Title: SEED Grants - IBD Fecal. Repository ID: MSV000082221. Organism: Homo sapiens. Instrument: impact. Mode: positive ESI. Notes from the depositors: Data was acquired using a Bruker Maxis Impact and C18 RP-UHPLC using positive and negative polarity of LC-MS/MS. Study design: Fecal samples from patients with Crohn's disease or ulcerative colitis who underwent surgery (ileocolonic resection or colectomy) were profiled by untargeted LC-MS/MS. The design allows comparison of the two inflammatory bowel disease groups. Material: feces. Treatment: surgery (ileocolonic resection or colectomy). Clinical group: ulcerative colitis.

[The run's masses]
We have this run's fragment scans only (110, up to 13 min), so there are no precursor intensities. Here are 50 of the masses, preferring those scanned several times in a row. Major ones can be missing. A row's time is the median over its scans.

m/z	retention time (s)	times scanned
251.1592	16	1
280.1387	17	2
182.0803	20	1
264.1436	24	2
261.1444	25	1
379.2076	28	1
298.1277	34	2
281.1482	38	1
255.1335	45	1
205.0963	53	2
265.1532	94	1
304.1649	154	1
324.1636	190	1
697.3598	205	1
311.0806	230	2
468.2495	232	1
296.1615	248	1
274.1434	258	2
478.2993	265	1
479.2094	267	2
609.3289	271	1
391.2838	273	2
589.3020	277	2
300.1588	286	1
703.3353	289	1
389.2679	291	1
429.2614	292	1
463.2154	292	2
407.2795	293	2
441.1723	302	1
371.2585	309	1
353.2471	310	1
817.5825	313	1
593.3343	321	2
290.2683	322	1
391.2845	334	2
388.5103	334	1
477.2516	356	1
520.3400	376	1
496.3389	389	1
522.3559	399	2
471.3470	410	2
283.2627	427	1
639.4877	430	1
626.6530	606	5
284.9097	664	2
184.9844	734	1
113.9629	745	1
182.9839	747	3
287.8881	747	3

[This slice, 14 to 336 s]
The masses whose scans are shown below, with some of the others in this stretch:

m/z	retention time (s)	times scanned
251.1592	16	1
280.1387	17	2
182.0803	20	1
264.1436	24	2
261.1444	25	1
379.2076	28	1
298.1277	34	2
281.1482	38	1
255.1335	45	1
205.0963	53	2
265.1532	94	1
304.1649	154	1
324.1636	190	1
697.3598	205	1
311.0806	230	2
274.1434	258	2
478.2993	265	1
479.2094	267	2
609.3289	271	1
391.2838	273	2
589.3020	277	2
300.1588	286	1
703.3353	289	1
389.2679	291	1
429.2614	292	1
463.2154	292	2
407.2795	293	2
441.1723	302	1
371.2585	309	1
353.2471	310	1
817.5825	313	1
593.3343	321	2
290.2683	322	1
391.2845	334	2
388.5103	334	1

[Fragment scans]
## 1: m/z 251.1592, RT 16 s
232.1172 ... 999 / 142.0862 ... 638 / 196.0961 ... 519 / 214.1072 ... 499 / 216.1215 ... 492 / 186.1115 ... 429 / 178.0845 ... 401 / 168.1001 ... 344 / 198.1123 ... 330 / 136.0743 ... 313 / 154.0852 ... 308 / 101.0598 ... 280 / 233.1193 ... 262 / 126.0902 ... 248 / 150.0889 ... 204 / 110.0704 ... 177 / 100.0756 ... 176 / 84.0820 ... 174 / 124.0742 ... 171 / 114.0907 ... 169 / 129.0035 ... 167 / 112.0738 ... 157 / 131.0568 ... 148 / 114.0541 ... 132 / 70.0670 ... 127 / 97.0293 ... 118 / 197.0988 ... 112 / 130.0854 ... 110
C10H23N2O5+; most likely C10H22N2O5 as [M+H]+. No structure assigned. A better scan would help confirm this. Confidence 0.85.
Fragment ions:
- 216.1215: C10H18NO4+
- 198.1123: C10H16NO3+
- 186.1115: C9H16NO3+
- 168.1001: C9H14NO2+
- 154.0852: C8H12NO2+
- 142.0862: C7H12NO2+
- 136.0743: C8H10NO+
- 130.0854: C6H12NO2+
- 126.0902: C7H12NO+
- 124.0742: C7H10NO+
- 114.0907: C6H12NO+
- 114.0541: C5H8NO2+
- 101.0598: C5H9O2+
- 100.0756: C5H10NO+
Ranked candidates for C10H22N2O5 [M+H]+:
- NCCCCNCC(=O)C(O)C(O)C(O)CO (in silico): 0.08
- NCCCCNCC1(O)OCC(O)C(O)C1O (in silico): 0.05
- NCCCCNC(C=O)C(O)C(O)C(O)CO (in silico): 0.03
- something else: 0.84

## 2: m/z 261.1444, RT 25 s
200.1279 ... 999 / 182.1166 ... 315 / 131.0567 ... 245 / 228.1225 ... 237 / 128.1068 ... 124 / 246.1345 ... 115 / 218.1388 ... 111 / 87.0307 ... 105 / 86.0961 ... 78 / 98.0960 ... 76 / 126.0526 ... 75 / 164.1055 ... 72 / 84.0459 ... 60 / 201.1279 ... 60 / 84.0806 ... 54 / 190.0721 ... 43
Tentative composition C11H21N2O5+. Confidence 0.86.
Fragment ions:
- 218.1388: C10H20NO4+
- 200.1279: C10H18NO3+
- 182.1166: C10H16NO2+
- 164.1055: C10H14NO+
- 128.1068: C7H14NO+
- 98.0960: C6H12N+
- 86.0961: C5H12N+
- 84.0806: C5H10N+

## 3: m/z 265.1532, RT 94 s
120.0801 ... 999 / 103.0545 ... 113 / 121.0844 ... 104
Tentatively Phenylalanylvaline, CC(C)C(NC(=O)C(N)Cc1ccccc1)C(=O)O or a related isomer (C14H20N2O3, [M+H]+). Confidence 0.67. Likely class: Carboxylic acids and derivatives.
Fragment ions:
- 120.0801: C8H10N+
- 103.0545: C8H7+

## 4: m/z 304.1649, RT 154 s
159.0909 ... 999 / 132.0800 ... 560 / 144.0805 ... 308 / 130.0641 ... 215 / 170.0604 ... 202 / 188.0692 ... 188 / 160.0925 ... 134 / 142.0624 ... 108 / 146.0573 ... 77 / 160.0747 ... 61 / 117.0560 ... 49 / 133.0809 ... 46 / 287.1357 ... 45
Likely tryptophylvaline, CC(C)C(NC(=O)C(N)Cc1c[nH]c2ccccc12)C(=O)O or a close isomer (C16H21N3O3, [M+H]+). Confidence 0.72.
Fragment ions:
- 287.1357: C16H19N2O3+
- 188.0692: C11H10NO2+
- 160.0747: C10H10NO+
- 159.0909: C10H11N2+
- 144.0805: C10H10N+
- 132.0800: C9H10N+
- 130.0641: C9H8N+

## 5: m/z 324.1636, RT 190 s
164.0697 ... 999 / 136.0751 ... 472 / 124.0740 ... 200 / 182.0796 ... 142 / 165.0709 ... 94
Tentative composition C16H23N2O5+. What was isolated is the M+1 isotope of that ion. Confidence 0.74.

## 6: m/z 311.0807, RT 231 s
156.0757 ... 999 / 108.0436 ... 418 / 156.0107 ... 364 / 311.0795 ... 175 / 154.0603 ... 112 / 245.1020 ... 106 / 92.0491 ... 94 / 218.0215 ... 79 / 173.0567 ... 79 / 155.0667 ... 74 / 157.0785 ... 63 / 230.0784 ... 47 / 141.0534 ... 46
Likely Sulfadimethoxine, COc1cc(NS(=O)(=O)c2ccc(N)cc2)nc(OC)n1 (C12H14N4O4S, [M+H]+). Confidence 0.79.
Fragment ions:
- 311.0795: C12H15N4O4S+ precursor
- 245.1020: C12H13N4O2+
- 218.0215: C6H8N3O4S+ from *S(=O)(=O)Nc1cc(OC)nc(OC)n1
- 156.0757: C6H10N3O2+ from *Nc1cc(OC)nc(OC)n1
- 156.0107: C6H6NO2S+ from *S(=O)(=O)c1ccc(N)cc1
- 154.0603: C6H8N3O2+ from *Nc1cc(OC)nc(OC)n1
- 141.0534: C7H9O3+
- 108.0436: C6H6NO+
- 92.0491: C6H6N+ from *c1ccc(N)cc1
Ranked candidates for C12H14N4O4S [M+H]+:
- Sulfadimethoxine, COc1cc(NS(=O)(=O)c2ccc(N)cc2)nc(OC)n1: 0.79
- sulphamoprine, COc1cc(OC)nc(NS(=O)(=O)c2ccc(N)cc2)n1: 0.09
- Sulfadoxine, COc1ncnc(NS(=O)(=O)c2ccc(N)cc2)c1OC: 0.05
- something else: 0.07

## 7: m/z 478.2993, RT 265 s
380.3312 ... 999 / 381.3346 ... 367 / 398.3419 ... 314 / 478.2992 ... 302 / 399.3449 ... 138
Tentative composition C27H44NO4S+. Confidence 0.63. Likely class: Steroids and steroid derivatives.
Fragment ions:
- 478.2992: C27H44NO4S+ precursor
- 398.3419: C27H44NO+
- 380.3312: C27H42N+

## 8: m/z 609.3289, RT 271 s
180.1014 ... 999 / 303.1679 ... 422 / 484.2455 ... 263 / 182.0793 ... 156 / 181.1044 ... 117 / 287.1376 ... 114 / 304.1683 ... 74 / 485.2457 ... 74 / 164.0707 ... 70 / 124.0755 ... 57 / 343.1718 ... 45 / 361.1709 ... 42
C33H45N4O7+; most likely C33H44N4O7 as [M+H]+. No structure assigned. Confidence 0.86.
Fragment ions:
- 484.2455: C31H34NO4+
- 361.1709: C14H25N4O7+
- 303.1679: C17H23N2O3+
- 287.1376: C16H19N2O3+
- 182.0793: C9H12NO3+
- 180.1014: C10H14NO2+
- 164.0707: C9H10NO2+
- 124.0755: C7H10NO+

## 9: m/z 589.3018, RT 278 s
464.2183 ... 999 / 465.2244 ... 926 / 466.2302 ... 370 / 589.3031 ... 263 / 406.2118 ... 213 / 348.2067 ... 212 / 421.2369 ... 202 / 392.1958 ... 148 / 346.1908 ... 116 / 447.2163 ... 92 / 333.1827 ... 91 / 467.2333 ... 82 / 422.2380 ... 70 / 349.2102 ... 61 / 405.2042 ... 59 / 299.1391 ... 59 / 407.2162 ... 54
C33H41N4O6+; most likely C33H40N4O6 as [M+H]+. No structure assigned. Confidence 0.87.
Fragment ions:
- 589.3031: C33H41N4O6+ precursor
- 465.2244: C28H33O6+
- 447.2163: C28H31O5+
- 405.2042: C26H29O4+
- 392.1958: C23H26N3O3+
- 346.1908: C22H24N3O+
- 333.1827: C23H25O2+
- 299.1391: C17H19N2O3+
Ranked candidates for C33H40N4O6 [M+H]+:
- CC=C1C(=CC2=NC(=Cc3[nH]c(CC4NC(=O)C(CC)=C4C)c(C)c3CCC(=O)O)C(CCC(=O)O)=C2C)NC(=O)C1C (in silico): 0.13
- something else: 0.87

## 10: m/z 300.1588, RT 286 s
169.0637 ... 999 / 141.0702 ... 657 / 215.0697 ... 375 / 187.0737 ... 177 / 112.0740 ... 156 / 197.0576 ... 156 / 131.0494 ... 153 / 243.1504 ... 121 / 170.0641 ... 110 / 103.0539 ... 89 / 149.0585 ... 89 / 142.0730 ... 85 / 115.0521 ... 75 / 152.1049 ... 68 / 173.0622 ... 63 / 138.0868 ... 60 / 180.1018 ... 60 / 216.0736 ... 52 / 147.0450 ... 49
Tentatively O=C(C=CC=CC=Cc1ccc(O)c(O)c1)N1CCCCC1 (C18H21NO3, [M+H]+). Confidence 0.69.
Fragment ions:
- 215.0697: C13H11O3+
- 197.0576: C13H9O2+
- 187.0737: C12H11O2+
- 180.1018: C10H14NO2+
- 169.0637: C12H9O+
- 149.0585: C9H9O2+
- 141.0702: C11H9+
- 131.0494: C9H7O+
- 112.0740: C6H10NO+
- 103.0539: C8H7+
Ranked candidates for C18H21NO3 [M+H]+:
- O=C(C=CC=CC=Cc1ccc(O)c(O)c1)N1CCCCC1: 0.69
- something else: 0.31

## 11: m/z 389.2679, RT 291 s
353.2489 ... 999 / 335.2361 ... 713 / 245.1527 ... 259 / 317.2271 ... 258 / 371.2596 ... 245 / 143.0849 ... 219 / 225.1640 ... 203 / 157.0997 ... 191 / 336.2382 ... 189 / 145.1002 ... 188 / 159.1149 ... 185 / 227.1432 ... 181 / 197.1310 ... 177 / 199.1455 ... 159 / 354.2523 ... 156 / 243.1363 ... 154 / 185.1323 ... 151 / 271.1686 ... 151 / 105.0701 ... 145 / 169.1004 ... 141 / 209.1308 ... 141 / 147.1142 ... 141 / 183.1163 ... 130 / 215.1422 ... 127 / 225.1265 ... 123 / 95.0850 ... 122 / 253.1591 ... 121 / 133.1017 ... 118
Ion formula C24H37O4+; adduct and structure open. Confidence 1.00.
Fragment ions:
- 335.2361: C24H31O+
- 271.1686: C18H23O2+
- 245.1527: C16H21O2+
- 243.1363: C16H19O2+
- 227.1432: C16H19O+
- 225.1640: C17H21+
- 215.1422: C15H19O+
- 209.1308: C16H17+
- 197.1310: C15H17+
- 185.1323: C14H17+
- 183.1163: C14H15+
- 169.1004: C13H13+
- 159.1149: C12H15+
- 157.0997: C12H13+
- 145.1002: C11H13+
- 143.0849: C11H11+
- 105.0701: C8H9+
- 95.0850: C7H11+

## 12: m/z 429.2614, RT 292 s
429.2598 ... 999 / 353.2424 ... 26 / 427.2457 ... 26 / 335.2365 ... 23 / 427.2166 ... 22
Tentatively 7-Ketodeoxycholic acid, CC(CCC(=O)O)C1CCC2C3C(=O)CC4CC(O)CCC4(C)C3CC(O)C12C (C24H38O5, [M+Na]+). A better scan would help confirm this. Confidence 0.60.
Fragment ions:
- 429.2598: C24H38NaO5+ precursor
- 353.2424: C22H34NaO2+
- 335.2365: C24H31O+
Ranked candidates for C24H38O5 [M+Na]+:
- 7-Ketodeoxycholic acid, CC(CCC(=O)O)C1CCC2C3C(=O)CC4CC(O)CCC4(C)C3CC(O)C12C: 0.60
- CC(CCC(=O)O)C1CCC2C3C(O)CC4CC(O)CCC4(C)C3C(=O)CC12C: 0.10
- CC(CCC(=O)O)C1CC(=O)C2C3CCC4CC(O)CCC4(C)C3CC(O)C12C: 0.05
- 6beta,12alpha-Dihydroxy-3-oxo-5beta-cholan-24-oic Acid, CC(CCC(=O)O)C1CCC2C3CC(O)C4CC(=O)CCC4(C)C3CC(O)C12C: 0.04
- CC(CCC(=O)O)C1CCC2C3C(O)C(=O)C4CC(O)CCC4(C)C3CCC12C: 0.04
- something else: 0.17

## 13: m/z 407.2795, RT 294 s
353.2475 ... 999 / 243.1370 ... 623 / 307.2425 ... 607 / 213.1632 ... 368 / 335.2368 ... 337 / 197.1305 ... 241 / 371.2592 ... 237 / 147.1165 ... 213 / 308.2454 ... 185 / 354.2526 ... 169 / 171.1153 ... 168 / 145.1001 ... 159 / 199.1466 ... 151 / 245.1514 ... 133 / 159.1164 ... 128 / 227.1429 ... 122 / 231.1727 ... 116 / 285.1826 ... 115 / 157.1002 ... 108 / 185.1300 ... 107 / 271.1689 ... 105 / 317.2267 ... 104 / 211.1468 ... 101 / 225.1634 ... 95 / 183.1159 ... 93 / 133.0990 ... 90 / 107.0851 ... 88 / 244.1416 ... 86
Appears at about the same time as scan 12, and together they fit one molecule, C24H38O5, as [M+Na]+ there and [M+H]+ here. From this scan alone: Level 2: 3-alpha-7-beta-12-keto | C24H38O5 | [M+H]+ | C(CC(=O)O)C(C)C1CCC2C3C(O)CC4CC(O)CCC4(C)C3CC(=O)C12C.
Fragment ions:
- 353.2475: C24H33O2+
- 335.2368: C24H31O+
- 317.2267: C24H29+
- 307.2425: C23H31+
- 245.1514: C16H21O2+
- 231.1727: C16H23O+
- 213.1632: C16H21+
- 211.1468: C16H19+
- 199.1466: C15H19+
- 197.1305: C15H17+
- 183.1159: C14H15+
- 171.1153: C13H15+
- 159.1164: C12H15+
- 157.1002: C12H13+
- 147.1165: C11H15+
- 145.1001: C11H13+
- 107.0851: C8H11+

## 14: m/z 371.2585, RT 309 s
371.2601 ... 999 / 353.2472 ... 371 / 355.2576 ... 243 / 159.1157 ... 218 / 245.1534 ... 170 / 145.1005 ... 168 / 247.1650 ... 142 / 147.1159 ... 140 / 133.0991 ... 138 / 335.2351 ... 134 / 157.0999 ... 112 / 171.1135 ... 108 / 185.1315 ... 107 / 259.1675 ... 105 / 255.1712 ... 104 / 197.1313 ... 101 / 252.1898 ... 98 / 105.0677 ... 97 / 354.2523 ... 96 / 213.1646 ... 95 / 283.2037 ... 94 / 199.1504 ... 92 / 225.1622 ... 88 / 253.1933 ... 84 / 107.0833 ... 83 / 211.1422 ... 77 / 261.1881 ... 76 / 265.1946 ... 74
Losses from the precursor: H2O to 353.2472, 2 H2O to 335.2351. By mass alone: 159.1157 C12H15+, 157.0999 C12H13+, 147.1159 C11H15+, 145.1005 C11H13+. No confident formula. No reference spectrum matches.

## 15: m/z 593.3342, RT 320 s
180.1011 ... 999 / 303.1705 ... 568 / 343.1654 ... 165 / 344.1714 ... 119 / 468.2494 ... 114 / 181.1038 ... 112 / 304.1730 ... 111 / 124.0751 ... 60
Tentatively Urobilinogen, CCC1=C(C)C(Cc2[nH]c(Cc3[nH]c(CC4NC(=O)C(C)=C4CC)c(C)c3CCC(=O)O)c(CCC(=O)O)c2C)NC1=O (C33H44N4O6, [M+H]+). Confidence 0.65.
Fragment ions:
- 180.1011: C10H14NO2+
- 124.0751: C7H10NO+
Ranked candidates for C33H44N4O6 [M+H]+:
- Urobilinogen, CCC1=C(C)C(Cc2[nH]c(Cc3[nH]c(CC4NC(=O)C(C)=C4CC)c(C)c3CCC(=O)O)c(CCC(=O)O)c2C)NC1=O: 0.65
- CCC1=C(C)C(Cc2[nH]c(Cc3[nH]c(CC4NC(=O)C(CC)=C4C)c(C)c3CCC(=O)O)c(CCC(=O)O)c2C)NC1=O: 0.06
- something else: 0.29

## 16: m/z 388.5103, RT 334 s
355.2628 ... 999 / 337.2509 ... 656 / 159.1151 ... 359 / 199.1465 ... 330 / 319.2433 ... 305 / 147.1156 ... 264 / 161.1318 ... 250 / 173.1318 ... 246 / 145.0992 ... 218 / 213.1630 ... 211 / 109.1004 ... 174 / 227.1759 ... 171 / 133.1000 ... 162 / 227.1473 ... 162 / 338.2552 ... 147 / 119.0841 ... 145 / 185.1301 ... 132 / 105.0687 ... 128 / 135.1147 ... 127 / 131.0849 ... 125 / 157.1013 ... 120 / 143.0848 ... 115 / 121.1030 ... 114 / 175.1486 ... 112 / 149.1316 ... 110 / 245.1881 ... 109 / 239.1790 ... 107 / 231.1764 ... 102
By mass alone: 173.1318 C13H17+, 161.1318 C12H17+, 157.1013 C12H13+, 149.1316 C11H17+, 147.1156 C11H15+, 143.0848 C11H11+, 133.1000 C10H13+, 131.0849 C10H11+, 109.1004 C8H13+, 105.0687 C8H9+. No confident formula. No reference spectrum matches.

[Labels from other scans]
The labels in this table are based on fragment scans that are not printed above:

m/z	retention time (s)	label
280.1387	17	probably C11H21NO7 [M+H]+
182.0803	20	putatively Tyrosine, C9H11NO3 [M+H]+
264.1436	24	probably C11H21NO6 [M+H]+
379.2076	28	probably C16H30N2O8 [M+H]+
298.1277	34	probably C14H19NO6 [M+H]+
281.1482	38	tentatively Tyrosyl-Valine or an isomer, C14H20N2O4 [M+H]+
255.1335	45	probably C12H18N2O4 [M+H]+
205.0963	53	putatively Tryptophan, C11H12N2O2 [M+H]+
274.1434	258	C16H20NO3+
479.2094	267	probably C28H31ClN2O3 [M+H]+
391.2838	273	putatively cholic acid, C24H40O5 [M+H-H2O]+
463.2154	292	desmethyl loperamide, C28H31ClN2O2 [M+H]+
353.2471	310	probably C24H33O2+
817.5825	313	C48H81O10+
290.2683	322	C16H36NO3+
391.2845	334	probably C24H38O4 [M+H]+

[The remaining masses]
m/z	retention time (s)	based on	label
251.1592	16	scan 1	probably C10H22N2O5 [M+H]+
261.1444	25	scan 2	tentatively C11H21N2O5+
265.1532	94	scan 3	tentatively Phenylalanylvaline or an isomer, C14H20N2O3 [M+H]+
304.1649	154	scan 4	likely tryptophylvaline or an isomer, C16H21N3O3 [M+H]+
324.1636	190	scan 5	perhaps an isotope peak of C16H23N2O5+
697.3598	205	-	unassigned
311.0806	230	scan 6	likely Sulfadimethoxine, C12H14N4O4S [M+H]+, often an added standard
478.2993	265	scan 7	tentatively C27H44NO4S+
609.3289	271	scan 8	probably C33H44N4O7 [M+H]+
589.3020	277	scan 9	probably C33H40N4O6 [M+H]+
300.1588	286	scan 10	tentatively O=C(C=CC=CC=Cc1ccc(O)c(O)c1)N1CCCCC1, C18H21NO3 [M+H]+
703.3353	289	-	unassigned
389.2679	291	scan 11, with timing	probably [M+H-H2O]+ of the molecule that gives 407.2795 (putatively 3-alpha-7-beta-12-keto)
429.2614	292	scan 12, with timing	tentatively 7-Ketodeoxycholic acid, C24H38O5 [M+Na]+, though it may just be [M+Na]+ of the molecule that gives 407.2795 (putatively 3-alpha-7-beta-12-keto)
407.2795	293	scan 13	putatively 3-alpha-7-beta-12-keto, C24H38O5 [M+H]+
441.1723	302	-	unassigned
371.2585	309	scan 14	unassigned
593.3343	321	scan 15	tentatively Urobilinogen, C33H44N4O6 [M+H]+
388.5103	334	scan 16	unassigned

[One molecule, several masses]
- At 293 s, 2 masses probably come from one molecule, putatively 3-alpha-7-beta-12-keto (C24H38O5): 407.2795 [M+H]+ and 389.2679 [M+H-H2O]+.